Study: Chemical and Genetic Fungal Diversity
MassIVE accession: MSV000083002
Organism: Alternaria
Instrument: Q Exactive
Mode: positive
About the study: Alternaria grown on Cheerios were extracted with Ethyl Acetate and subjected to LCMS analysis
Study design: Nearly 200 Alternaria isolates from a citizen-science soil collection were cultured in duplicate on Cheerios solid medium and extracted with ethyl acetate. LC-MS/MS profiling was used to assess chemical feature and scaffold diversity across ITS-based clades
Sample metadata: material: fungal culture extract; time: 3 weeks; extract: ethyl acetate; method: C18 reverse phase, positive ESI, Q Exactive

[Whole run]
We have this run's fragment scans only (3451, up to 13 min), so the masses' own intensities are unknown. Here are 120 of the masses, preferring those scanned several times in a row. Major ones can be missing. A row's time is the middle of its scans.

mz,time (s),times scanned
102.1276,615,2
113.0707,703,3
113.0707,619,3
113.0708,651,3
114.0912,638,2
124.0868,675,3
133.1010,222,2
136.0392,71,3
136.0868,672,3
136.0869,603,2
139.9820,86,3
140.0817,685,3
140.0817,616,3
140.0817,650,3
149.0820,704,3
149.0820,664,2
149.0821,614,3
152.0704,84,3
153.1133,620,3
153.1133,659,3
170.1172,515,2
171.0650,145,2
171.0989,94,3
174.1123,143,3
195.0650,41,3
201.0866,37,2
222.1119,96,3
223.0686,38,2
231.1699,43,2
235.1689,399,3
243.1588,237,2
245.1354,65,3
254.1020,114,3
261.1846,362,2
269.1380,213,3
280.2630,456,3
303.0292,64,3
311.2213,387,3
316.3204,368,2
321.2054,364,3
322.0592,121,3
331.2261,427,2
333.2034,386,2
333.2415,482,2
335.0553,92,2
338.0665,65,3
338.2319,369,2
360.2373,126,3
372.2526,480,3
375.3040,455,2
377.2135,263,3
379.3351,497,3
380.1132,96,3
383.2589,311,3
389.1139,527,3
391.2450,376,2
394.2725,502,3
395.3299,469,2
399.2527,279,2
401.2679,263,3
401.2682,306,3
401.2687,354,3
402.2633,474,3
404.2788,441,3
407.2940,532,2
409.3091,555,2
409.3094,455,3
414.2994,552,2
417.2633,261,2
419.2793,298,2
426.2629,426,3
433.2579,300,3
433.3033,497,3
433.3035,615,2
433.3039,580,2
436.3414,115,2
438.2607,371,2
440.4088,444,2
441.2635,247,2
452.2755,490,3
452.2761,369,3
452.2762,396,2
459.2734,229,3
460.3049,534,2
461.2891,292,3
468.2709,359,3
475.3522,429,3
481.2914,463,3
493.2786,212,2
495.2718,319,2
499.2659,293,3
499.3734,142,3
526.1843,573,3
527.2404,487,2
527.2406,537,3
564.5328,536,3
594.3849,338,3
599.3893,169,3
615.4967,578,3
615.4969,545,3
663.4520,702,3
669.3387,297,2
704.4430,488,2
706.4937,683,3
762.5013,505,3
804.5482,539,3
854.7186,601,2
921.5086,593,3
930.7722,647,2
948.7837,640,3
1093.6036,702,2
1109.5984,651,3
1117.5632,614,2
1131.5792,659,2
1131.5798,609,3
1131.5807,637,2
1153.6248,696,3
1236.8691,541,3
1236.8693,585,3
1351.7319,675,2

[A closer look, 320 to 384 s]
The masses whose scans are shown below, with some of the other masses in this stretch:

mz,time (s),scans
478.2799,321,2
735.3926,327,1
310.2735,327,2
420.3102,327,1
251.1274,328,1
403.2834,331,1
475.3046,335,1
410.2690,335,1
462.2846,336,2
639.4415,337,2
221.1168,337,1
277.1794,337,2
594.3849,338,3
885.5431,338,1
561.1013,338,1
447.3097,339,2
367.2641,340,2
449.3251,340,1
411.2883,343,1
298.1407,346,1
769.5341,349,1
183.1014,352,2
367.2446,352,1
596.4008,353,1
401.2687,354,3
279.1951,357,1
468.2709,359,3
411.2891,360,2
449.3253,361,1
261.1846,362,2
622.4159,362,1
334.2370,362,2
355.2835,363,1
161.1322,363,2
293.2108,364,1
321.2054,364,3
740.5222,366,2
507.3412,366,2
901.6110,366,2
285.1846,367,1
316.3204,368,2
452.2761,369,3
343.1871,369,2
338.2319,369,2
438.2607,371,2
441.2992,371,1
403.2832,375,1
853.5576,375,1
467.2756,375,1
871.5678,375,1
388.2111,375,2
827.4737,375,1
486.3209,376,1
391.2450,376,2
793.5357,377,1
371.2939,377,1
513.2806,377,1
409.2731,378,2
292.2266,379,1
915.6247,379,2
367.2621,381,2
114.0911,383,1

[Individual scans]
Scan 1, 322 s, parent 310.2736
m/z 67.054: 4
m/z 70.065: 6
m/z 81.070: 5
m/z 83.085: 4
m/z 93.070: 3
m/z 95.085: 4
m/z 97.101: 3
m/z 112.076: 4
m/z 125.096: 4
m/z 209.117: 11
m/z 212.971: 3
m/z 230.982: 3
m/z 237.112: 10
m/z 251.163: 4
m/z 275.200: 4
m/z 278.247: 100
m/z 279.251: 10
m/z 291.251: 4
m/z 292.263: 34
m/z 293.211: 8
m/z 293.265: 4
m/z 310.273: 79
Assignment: The ion is C19H36NO2+. Estimated probability 0.99.
Assigned peaks:
67.054: C5H7+
70.065: C4H8N+
81.070: C6H9+
112.076: C6H10NO+
278.247: C18H32NO+
292.263: C19H34NO+
310.273: C19H36NO2+ precursor

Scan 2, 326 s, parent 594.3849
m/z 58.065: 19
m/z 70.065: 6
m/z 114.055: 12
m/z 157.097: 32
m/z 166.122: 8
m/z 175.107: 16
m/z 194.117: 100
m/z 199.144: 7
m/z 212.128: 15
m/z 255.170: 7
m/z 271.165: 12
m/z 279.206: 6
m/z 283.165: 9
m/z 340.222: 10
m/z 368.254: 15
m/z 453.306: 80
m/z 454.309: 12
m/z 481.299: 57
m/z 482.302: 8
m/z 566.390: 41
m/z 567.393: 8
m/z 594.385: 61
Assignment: The ion is C30H52N5O7+. Estimated probability 1.00. Class: Peptidomimetics.
Assigned peaks:
58.065: C3H8N+
70.065: C4H8N+
114.055: C5H8NO2+
157.097: C7H13N2O2+
166.122: C10H16NO+
175.107: C7H15N2O3+
194.117: C11H16NO2+
199.144: C10H19N2O2+
212.128: C11H18NO3+
255.170: C13H23N2O3+
271.165: C13H23N2O4+
279.206: C16H27N2O2+
283.165: C14H23N2O4+
340.222: C17H30N3O4+
368.254: C19H34N3O4+
453.306: C23H41N4O5+
481.299: C24H41N4O6+
566.390: C29H52N5O6+
594.385: C30H52N5O7+ precursor

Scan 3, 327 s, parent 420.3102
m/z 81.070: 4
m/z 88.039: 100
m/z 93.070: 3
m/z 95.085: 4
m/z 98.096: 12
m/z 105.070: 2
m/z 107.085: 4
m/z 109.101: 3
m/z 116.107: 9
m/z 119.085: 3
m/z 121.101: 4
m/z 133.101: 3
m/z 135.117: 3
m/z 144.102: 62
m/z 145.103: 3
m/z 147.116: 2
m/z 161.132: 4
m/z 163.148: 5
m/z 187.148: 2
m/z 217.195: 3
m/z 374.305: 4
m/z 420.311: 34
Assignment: The ion is C25H42NO4+. Estimated probability 0.96.
Assigned peaks:
88.039: C3H6NO2+
98.096: C6H12N+
116.107: C6H14NO+
144.102: C7H14NO2+
161.132: C12H17+
163.148: C12H19+
374.305: C24H40NO2+
420.311: C25H42NO4+ precursor

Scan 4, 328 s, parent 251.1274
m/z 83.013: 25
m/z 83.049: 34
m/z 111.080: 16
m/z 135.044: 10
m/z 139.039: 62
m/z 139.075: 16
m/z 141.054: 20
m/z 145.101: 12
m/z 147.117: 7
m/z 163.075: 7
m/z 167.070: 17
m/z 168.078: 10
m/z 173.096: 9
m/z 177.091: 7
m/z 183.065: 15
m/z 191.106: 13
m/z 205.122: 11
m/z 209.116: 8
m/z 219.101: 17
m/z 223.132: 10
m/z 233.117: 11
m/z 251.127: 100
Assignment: C14H19O4+; most likely C14H18O4 as [M+H]+. No structure assigned. Estimated probability 0.88.
Assigned peaks:
83.013: C4H3O2+
83.049: C5H7O+
111.080: C7H11O+
135.044: C8H7O2+
139.039: C7H7O3+
139.075: C8H11O2+
141.054: C7H9O3+
145.101: C11H13+
147.117: C11H15+
163.075: C10H11O2+
167.070: C9H11O3+
168.078: C9H12O3+•
173.096: C12H13O+
177.091: C11H13O2+
183.065: C9H11O4+
191.106: C12H15O2+
205.122: C13H17O2+
209.116: C12H17O3+
219.101: C13H15O3+
223.132: C13H19O3+
233.117: C14H17O3+
251.127: C14H19O4+ precursor
Chance of each structure:
CC=C(C)C1OC1(C)c1cc(OC)c(C)c(=O)o1 as [M+H]+ (in silico), p=9%
COc1cc(C(C)(O)C=C(C)C(C)O)oc(=O)c1C as [M+H-H2O]+, p=3%
none of these, p=88%

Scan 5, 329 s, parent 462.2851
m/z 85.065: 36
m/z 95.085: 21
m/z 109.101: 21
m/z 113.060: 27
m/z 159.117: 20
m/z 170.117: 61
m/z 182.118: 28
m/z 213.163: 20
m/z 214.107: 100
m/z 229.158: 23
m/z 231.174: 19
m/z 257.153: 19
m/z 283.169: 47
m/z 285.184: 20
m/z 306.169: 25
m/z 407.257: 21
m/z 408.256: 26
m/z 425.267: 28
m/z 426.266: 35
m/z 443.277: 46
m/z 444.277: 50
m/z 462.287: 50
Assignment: Best ion formula, uncertain: C26H40NO6+. Estimated probability 0.77.
Assigned peaks:
85.065: C5H9O+
95.085: C7H11+
109.101: C8H13+
113.060: C6H9O2+
159.117: C12H15+
170.117: C9H16NO2+
182.118: C10H16NO2+
213.163: C16H21+
214.107: C10H16NO4+
229.158: C16H21O+
231.174: C16H23O+
257.153: C17H21O2+
283.169: C19H23O2+
285.184: C19H25O2+
306.169: C17H24NO4+
462.287: C26H40NO6+ precursor

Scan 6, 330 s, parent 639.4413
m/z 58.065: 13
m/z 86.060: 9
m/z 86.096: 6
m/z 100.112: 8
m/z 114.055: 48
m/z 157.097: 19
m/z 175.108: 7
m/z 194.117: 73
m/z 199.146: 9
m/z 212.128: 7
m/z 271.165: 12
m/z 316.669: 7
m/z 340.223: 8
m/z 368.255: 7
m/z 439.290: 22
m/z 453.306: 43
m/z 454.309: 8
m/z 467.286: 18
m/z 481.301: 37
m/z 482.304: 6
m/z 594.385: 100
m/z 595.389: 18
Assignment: Best ion formula, uncertain: C32H59N6O7+. Estimated probability 0.63.
Assigned peaks:
58.065: C3H8N+
86.060: C4H8NO+
86.096: C5H12N+
100.112: C6H14N+
114.055: C5H8NO2+
157.097: C7H13N2O2+
175.108: C7H15N2O3+
194.117: C11H16NO2+
212.128: C11H18NO3+
340.223: C17H30N3O4+
439.290: C22H39N4O5+
453.306: C23H41N4O5+
467.286: C23H39N4O6+
481.301: C24H41N4O6+
594.385: C30H52N5O7+

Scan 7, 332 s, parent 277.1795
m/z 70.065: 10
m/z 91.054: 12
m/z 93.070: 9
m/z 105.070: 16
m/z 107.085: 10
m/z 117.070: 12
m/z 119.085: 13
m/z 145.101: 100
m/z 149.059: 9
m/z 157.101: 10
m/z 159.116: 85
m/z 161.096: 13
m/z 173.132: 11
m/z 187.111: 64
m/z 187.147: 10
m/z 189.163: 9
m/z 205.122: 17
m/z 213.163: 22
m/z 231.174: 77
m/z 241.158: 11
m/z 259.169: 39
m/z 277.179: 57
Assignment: Precursor loses H2O to 259.169, 2 H2O to 241.158, CH2O2 to 231.174, CH2O2 + H2O to 213.163. Small ions: 173.132 C13H17+, 159.116 C12H15+, 157.101 C12H13+, 145.101 C11H13+, 119.085 C9H11+, 117.070 C9H9+, 107.085 C8H11+, 105.070 C8H9+, 93.070 C7H9+, 91.054 C7H7+, 70.065 C4H8N+. No formula scored well. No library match.

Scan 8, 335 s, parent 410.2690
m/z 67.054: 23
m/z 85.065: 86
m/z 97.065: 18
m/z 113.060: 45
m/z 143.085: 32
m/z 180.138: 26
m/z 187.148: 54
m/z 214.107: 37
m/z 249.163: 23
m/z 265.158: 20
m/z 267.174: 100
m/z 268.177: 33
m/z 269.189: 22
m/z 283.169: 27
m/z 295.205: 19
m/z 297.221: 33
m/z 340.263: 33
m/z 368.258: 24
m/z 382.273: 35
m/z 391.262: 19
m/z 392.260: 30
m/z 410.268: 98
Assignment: Best ion formula, uncertain: C26H36NO3+. This ion alone may not settle the call. Estimated probability 0.72.
Assigned peaks:
67.054: C5H7+
85.065: C5H9O+
97.065: C6H9O+
113.060: C6H9O2+
143.085: C11H11+
180.138: C11H18NO+
187.148: C14H19+
249.163: C19H21+
265.158: C19H21O+
267.174: C19H23O+
269.189: C19H25O+
283.169: C19H23O2+
295.205: C21H27O+
297.221: C21H29O+
340.263: C23H34NO+
368.258: C24H34NO2+
382.273: C25H36NO2+
410.268: C26H36NO3+ precursor

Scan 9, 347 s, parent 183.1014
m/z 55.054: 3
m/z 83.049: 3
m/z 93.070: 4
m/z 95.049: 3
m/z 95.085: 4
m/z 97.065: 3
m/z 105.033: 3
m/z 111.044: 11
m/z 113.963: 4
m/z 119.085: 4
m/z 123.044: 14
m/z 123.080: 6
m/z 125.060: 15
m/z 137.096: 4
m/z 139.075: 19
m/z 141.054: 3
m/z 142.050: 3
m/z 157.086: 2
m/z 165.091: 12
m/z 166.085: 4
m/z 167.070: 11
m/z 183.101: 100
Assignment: C10H15O3+; most likely C10H14O3 as [M+H]+. No structure assigned. Estimated probability 0.87.
Assigned peaks:
55.054: C4H7+
83.049: C5H7O+
93.070: C7H9+
95.049: C6H7O+
95.085: C7H11+
97.065: C6H9O+
105.033: C7H5O+
111.044: C6H7O2+
119.085: C9H11+
123.044: C7H7O2+
123.080: C8H11O+
125.060: C7H9O2+
137.096: C9H13O+
139.075: C8H11O2+
141.054: C7H9O3+
157.086: C8H13O3+
165.091: C10H13O2+
167.070: C9H11O3+
183.101: C10H15O3+ precursor

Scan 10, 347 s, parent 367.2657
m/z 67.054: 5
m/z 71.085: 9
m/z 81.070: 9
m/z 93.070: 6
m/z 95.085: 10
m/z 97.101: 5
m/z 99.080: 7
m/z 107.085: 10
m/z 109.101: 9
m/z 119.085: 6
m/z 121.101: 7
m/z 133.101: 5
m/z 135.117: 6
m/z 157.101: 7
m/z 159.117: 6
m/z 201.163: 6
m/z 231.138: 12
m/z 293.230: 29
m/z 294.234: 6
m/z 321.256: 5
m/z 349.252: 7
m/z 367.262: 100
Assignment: Small ions: 159.117 C12H15+, 157.101 C12H13+, 135.117 C10H15+, 133.101 C10H13+, 119.085 C9H11+, 109.101 C8H13+, 107.085 C8H11+, 99.080 C6H11O+, 97.101 C7H13+, 95.085 C7H11+, 93.070 C7H9+, 81.070 C6H9+, 71.085 C5H11+, 67.054 C5H7+. No formula scored well. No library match.

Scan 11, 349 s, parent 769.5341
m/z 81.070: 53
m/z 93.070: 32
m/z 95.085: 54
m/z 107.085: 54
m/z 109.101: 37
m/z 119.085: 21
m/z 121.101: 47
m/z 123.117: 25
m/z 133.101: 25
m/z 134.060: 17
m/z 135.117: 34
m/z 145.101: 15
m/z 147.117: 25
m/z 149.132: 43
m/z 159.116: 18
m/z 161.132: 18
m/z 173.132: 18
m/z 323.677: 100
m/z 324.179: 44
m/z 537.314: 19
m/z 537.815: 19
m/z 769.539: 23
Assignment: Small ions: 173.132 C13H17+, 161.132 C12H17+, 159.116 C12H15+, 149.132 C11H17+, 147.117 C11H15+, 145.101 C11H13+, 135.117 C10H15+, 133.101 C10H13+, 123.117 C9H15+, 119.085 C9H11+, 109.101 C8H13+, 107.085 C8H11+, 95.085 C7H11+, 93.070 C7H9+, 81.070 C6H9+. No formula scored well. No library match.

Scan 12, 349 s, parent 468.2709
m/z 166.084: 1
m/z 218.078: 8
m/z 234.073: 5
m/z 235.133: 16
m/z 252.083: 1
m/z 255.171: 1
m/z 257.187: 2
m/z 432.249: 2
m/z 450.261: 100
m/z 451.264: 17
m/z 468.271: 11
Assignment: C26H39NNaO5+; most likely C26H39NO5 as [M+Na]+. No structure assigned. Estimated probability 0.87.
Assigned peaks:
218.078: C10H13NNaO3+
234.073: C10H13NNaO4+
235.133: C14H19O3+
450.261: C26H37NNaO4+
468.271: C26H39NNaO5+ precursor

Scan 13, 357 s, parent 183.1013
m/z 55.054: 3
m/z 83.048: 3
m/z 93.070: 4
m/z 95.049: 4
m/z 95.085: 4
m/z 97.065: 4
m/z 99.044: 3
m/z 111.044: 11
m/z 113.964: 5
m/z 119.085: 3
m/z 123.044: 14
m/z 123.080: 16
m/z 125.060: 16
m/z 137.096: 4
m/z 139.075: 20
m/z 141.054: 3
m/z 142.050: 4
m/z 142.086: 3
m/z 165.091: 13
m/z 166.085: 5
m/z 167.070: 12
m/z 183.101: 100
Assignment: C10H15O3+; most likely C10H14O3 as [M+H]+. No structure assigned. Estimated probability 0.87.
Assigned peaks:
55.054: C4H7+
83.048: C5H7O+
93.070: C7H9+
95.049: C6H7O+
95.085: C7H11+
97.065: C6H9O+
99.044: C5H7O2+
111.044: C6H7O2+
119.085: C9H11+
123.044: C7H7O2+
123.080: C8H11O+
125.060: C7H9O2+
137.096: C9H13O+
139.075: C8H11O2+
141.054: C7H9O3+
165.091: C10H13O2+
167.070: C9H11O3+
183.101: C10H15O3+ precursor

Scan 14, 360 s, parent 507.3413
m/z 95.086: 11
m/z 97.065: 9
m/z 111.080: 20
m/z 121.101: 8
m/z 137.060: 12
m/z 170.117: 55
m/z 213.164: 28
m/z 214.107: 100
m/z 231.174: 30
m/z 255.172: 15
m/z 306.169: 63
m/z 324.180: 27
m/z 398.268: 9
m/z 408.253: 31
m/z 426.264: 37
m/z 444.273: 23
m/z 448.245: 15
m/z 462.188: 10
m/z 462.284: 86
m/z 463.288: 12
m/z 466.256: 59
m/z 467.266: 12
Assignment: Precursor loses C2H7N to 462.284. Small ions: 170.117 C9H16NO2+, 137.060 C8H9O2+, 111.080 C7H11O+, 97.065 C6H9O+, 95.086 C7H11+. Ranked ion formulas (unconfirmed): C28H47N2O6+ 0.33. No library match.

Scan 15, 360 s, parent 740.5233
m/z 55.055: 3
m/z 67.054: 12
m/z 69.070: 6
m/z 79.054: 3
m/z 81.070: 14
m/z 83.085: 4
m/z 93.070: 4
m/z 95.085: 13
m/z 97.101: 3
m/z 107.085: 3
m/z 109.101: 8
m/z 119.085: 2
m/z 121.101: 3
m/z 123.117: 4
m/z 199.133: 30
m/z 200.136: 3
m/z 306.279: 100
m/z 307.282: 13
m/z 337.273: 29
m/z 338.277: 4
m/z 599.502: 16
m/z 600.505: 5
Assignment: C41H75NO8P+; most likely C41H74NO8P as [M+H]+. No structure assigned. Estimated probability 0.98.
Assigned peaks:
67.054: C5H7+
69.070: C5H9+
81.070: C6H9+
83.085: C6H11+
93.070: C7H9+
95.085: C7H11+
109.101: C8H13+
199.133: C11H19O3+
306.279: C20H36NO+
337.273: C21H37O3+
599.502: C39H67O4+

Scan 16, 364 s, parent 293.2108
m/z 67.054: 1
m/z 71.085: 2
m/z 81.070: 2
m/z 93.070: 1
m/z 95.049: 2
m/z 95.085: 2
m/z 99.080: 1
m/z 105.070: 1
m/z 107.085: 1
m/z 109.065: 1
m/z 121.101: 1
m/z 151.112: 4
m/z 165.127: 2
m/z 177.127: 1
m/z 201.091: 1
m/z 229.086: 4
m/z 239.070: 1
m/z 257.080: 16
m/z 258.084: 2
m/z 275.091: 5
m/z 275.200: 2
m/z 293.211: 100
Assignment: The ion is C18H29O3+.

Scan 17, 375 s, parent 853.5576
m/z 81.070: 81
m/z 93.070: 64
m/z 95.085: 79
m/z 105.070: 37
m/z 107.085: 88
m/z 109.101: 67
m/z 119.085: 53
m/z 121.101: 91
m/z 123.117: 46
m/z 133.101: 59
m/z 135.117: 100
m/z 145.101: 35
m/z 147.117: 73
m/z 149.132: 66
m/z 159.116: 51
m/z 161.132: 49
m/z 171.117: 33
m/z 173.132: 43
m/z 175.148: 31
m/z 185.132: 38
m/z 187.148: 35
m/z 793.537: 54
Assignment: Best ion formula, uncertain: C54H77O8+. This ion alone may not settle the call. Estimated probability 0.81.
Assigned peaks:
81.070: C6H9+
93.070: C7H9+
95.085: C7H11+
105.070: C8H9+
107.085: C8H11+
109.101: C8H13+
119.085: C9H11+
123.117: C9H15+
133.101: C10H13+
135.117: C10H15+
145.101: C11H13+
147.117: C11H15+
149.132: C11H17+
159.116: C12H15+
161.132: C12H17+
171.117: C13H15+
173.132: C13H17+
175.148: C13H19+
185.132: C14H17+
187.148: C14H19+
793.537: C52H73O6+

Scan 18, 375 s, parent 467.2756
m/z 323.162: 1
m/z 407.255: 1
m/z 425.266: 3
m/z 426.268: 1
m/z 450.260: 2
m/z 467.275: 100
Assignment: C27H40NaO5+; most likely C27H40O5 as [M+Na]+. No structure assigned. Estimated probability 0.81.
Assigned peaks:
323.162: C19H24NaO3+
407.255: C25H36NaO3+
425.266: C25H38NaO4+
467.275: C27H40NaO5+ precursor

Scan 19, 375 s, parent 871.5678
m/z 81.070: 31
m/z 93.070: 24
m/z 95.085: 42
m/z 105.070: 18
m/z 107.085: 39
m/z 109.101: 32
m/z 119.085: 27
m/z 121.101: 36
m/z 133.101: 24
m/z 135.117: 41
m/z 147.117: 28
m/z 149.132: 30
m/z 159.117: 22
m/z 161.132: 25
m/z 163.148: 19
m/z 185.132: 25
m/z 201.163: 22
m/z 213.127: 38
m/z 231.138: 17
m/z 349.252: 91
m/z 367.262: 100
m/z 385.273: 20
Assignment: Small ions: 163.148 C12H19+, 161.132 C12H17+, 159.117 C12H15+, 149.132 C11H17+, 147.117 C11H15+, 135.117 C10H15+, 133.101 C10H13+, 119.085 C9H11+, 109.101 C8H13+, 107.085 C8H11+, 105.070 C8H9+, 95.085 C7H11+, 93.070 C7H9+, 81.070 C6H9+. No formula scored well. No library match.

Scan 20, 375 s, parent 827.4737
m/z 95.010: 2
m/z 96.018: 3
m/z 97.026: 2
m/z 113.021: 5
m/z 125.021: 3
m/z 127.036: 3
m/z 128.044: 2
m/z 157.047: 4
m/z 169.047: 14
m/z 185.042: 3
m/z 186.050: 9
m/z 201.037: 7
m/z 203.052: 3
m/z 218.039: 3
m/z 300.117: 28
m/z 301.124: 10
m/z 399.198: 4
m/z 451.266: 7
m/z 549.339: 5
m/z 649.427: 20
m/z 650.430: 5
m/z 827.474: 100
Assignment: C41H72NaO15+; most likely C41H72O15 as [M+Na]+. No structure assigned. Estimated probability 0.84.
Assigned peaks:
95.010: C3H4NaO2+
97.026: C3H6NaO2+
113.021: C3H6NaO3+
125.021: C4H6NaO3+
127.036: C4H8NaO3+
157.047: C5H10NaO4+
169.047: C6H10NaO4+
185.042: C6H10NaO5+
201.037: C6H10NaO6+
203.052: C6H12NaO6+
301.124: C12H22NaO7+
399.198: C18H32NaO8+
451.266: C23H40NaO7+
649.427: C35H62NaO9+
827.474: C41H72NaO15+ precursor
Chance of each structure for C41H72O15 [M+Na]+:
CCC(C)CC(C)C=C(C)C(OC1OC(CO)C(O)C(O)C1O)C(C)C=C(C)C(O)C(C)C=C(C)C(O)C(C)C=C(C)C(=O)OC(C(O)CO)C(O)C(O)CO, p=4%
CCC(C)CC(C)C=C(C)C(OC1OC(CO)C(O)C(O)C1O)C(C)C=C(C)C(O)C(C)C=C(C)C(O)C(C)C=C(C)C(=O)OC(CO)C(O)C(O)C(O)CO, p=4%
CCC(C)CC(C)C=C(C)C(OC1OC(CO)C(O)C(O)C1O)C(C)C=C(C)C(O)C(C)C=C(C)C(O)C(C)C=C(C)C(=O)OCC(O)C(O)C(O)C(O)CO, p=4%
none of these, p=88%

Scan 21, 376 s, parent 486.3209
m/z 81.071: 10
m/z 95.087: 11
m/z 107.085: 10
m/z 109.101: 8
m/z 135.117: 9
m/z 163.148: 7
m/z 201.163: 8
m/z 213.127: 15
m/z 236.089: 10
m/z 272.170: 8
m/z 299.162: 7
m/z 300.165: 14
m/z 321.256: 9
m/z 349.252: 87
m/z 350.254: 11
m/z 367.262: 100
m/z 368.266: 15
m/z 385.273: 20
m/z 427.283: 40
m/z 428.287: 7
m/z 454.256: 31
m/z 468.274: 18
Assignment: Best ion formula, uncertain: C29H44NO5+. Estimated probability 0.59.
Assigned peaks:
107.085: C8H11+
109.101: C8H13+
135.117: C10H15+
163.148: C12H19+
201.163: C15H21+
213.127: C15H17O+
321.256: C24H33+
349.252: C25H33O+
367.262: C25H35O2+
385.273: C25H37O3+
427.283: C27H39O4+

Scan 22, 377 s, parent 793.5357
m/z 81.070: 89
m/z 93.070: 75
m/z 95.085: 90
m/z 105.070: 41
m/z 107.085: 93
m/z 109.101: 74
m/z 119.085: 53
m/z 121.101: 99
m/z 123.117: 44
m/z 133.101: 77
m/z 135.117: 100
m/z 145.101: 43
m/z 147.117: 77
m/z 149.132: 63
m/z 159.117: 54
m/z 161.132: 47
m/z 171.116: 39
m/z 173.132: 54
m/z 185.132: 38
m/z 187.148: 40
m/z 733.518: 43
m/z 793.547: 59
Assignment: Small ions: 173.132 C13H17+, 171.116 C13H15+, 161.132 C12H17+, 159.117 C12H15+, 149.132 C11H17+, 147.117 C11H15+, 145.101 C11H13+, 135.117 C10H15+, 133.101 C10H13+, 123.117 C9H15+, 119.085 C9H11+, 109.101 C8H13+, 107.085 C8H11+, 105.070 C8H9+, 95.085 C7H11+, 93.070 C7H9+, 81.070 C6H9+. No formula scored well. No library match.

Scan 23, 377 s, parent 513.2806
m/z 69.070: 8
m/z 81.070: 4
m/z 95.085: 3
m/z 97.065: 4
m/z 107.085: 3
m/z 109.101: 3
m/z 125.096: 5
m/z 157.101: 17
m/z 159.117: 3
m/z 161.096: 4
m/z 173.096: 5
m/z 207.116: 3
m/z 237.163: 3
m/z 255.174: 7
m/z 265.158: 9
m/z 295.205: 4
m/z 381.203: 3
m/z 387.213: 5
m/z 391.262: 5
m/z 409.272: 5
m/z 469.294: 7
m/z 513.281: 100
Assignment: Best ion formula, uncertain: C28H42NaO7+. A better scan would help confirm this. Estimated probability 0.77.
Assigned peaks:
69.070: C5H9+
81.070: C6H9+
95.085: C7H11+
97.065: C6H9O+
107.085: C8H11+
109.101: C8H13+
125.096: C8H13O+
157.101: C12H13+
159.117: C12H15+
161.096: C11H13O+
173.096: C12H13O+
207.116: C16H15+
237.163: C18H21+
255.174: C18H23O+
265.158: C19H21O+
295.205: C21H27O+
381.203: C22H30NaO4+
387.213: C21H32NaO5+
391.262: C27H35O2+
409.272: C27H37O3+
513.281: C28H42NaO7+ precursor

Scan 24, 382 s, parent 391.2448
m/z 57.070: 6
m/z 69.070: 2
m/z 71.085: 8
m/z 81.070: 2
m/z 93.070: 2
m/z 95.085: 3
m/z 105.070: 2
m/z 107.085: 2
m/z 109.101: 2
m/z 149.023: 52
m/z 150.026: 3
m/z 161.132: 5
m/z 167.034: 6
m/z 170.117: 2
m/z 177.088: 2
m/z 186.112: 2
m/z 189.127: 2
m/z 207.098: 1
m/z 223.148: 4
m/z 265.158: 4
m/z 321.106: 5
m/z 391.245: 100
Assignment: Best ion formula, uncertain: C21H36NaO5+. Estimated probability 0.82.
Assigned peaks:
57.070: C4H9+
69.070: C5H9+
71.085: C5H11+
81.070: C6H9+
95.085: C7H11+
149.023: C8H5O3+
161.132: C12H17+
167.034: C8H7O4+
391.245: C21H36NaO5+ precursor

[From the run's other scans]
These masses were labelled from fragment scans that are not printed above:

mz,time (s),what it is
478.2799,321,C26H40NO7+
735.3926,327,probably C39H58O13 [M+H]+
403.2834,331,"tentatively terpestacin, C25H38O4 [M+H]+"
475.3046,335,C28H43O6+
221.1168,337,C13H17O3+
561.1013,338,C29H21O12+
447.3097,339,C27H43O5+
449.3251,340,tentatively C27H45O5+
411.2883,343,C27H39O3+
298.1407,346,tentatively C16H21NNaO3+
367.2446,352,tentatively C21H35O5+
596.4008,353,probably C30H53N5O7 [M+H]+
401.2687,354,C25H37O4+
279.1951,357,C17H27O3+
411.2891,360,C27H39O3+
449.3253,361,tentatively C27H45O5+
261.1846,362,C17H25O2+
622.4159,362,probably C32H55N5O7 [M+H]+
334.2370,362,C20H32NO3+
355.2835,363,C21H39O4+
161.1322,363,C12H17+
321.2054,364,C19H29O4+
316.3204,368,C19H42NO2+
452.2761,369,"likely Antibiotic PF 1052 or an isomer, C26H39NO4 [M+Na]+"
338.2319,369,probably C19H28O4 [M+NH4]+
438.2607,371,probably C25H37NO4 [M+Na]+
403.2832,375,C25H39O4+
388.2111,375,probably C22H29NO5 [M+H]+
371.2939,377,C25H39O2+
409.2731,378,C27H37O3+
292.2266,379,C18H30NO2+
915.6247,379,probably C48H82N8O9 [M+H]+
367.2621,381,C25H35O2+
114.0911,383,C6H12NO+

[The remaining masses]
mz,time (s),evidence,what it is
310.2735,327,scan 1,C19H36NO2+
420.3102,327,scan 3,C25H42NO4+
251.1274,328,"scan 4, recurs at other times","probably C14H18O4 [M+H]+ (perhaps background, or a peak's tail)"
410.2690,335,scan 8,tentatively C26H36NO3+
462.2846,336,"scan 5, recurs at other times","tentatively C26H40NO6+ (perhaps background, or a peak's tail)"
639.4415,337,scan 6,tentatively C32H59N6O7+
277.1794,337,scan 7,unknown
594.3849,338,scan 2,C30H52N5O7+
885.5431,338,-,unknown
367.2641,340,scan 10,unknown
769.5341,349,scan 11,unknown
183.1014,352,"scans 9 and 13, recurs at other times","probably C10H14O3 [M+H]+ (perhaps background, or a peak's tail)"
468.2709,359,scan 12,probably C26H39NO5 [M+Na]+
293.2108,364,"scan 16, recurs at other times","probably C18H29O3+ (perhaps background, or a peak's tail)"
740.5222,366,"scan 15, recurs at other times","probably C41H74NO8P [M+H]+ (perhaps background, or a peak's tail)"
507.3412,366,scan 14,unknown
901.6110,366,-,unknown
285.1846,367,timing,probably [M+H-2H2O]+ of the molecule that gives 338.2319 (C19H28O4)
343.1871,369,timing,probably [M+Na]+ of the molecule that gives 338.2319 (C19H28O4)
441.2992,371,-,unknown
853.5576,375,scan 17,tentatively C54H77O8+
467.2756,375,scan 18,probably C27H40O5 [M+Na]+
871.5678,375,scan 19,unknown
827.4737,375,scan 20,probably C41H72O15 [M+Na]+
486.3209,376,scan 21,tentatively C29H44NO5+
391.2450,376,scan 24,tentatively C21H36NaO5+
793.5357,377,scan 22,unknown
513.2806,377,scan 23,tentatively C28H42NaO7+

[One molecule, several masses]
- At 369 s, 3 masses probably come from one molecule, C19H28O4: 338.2319 [M+NH4]+, 343.1871 [M+Na]+ and 285.1846 [M+H-2H2O]+.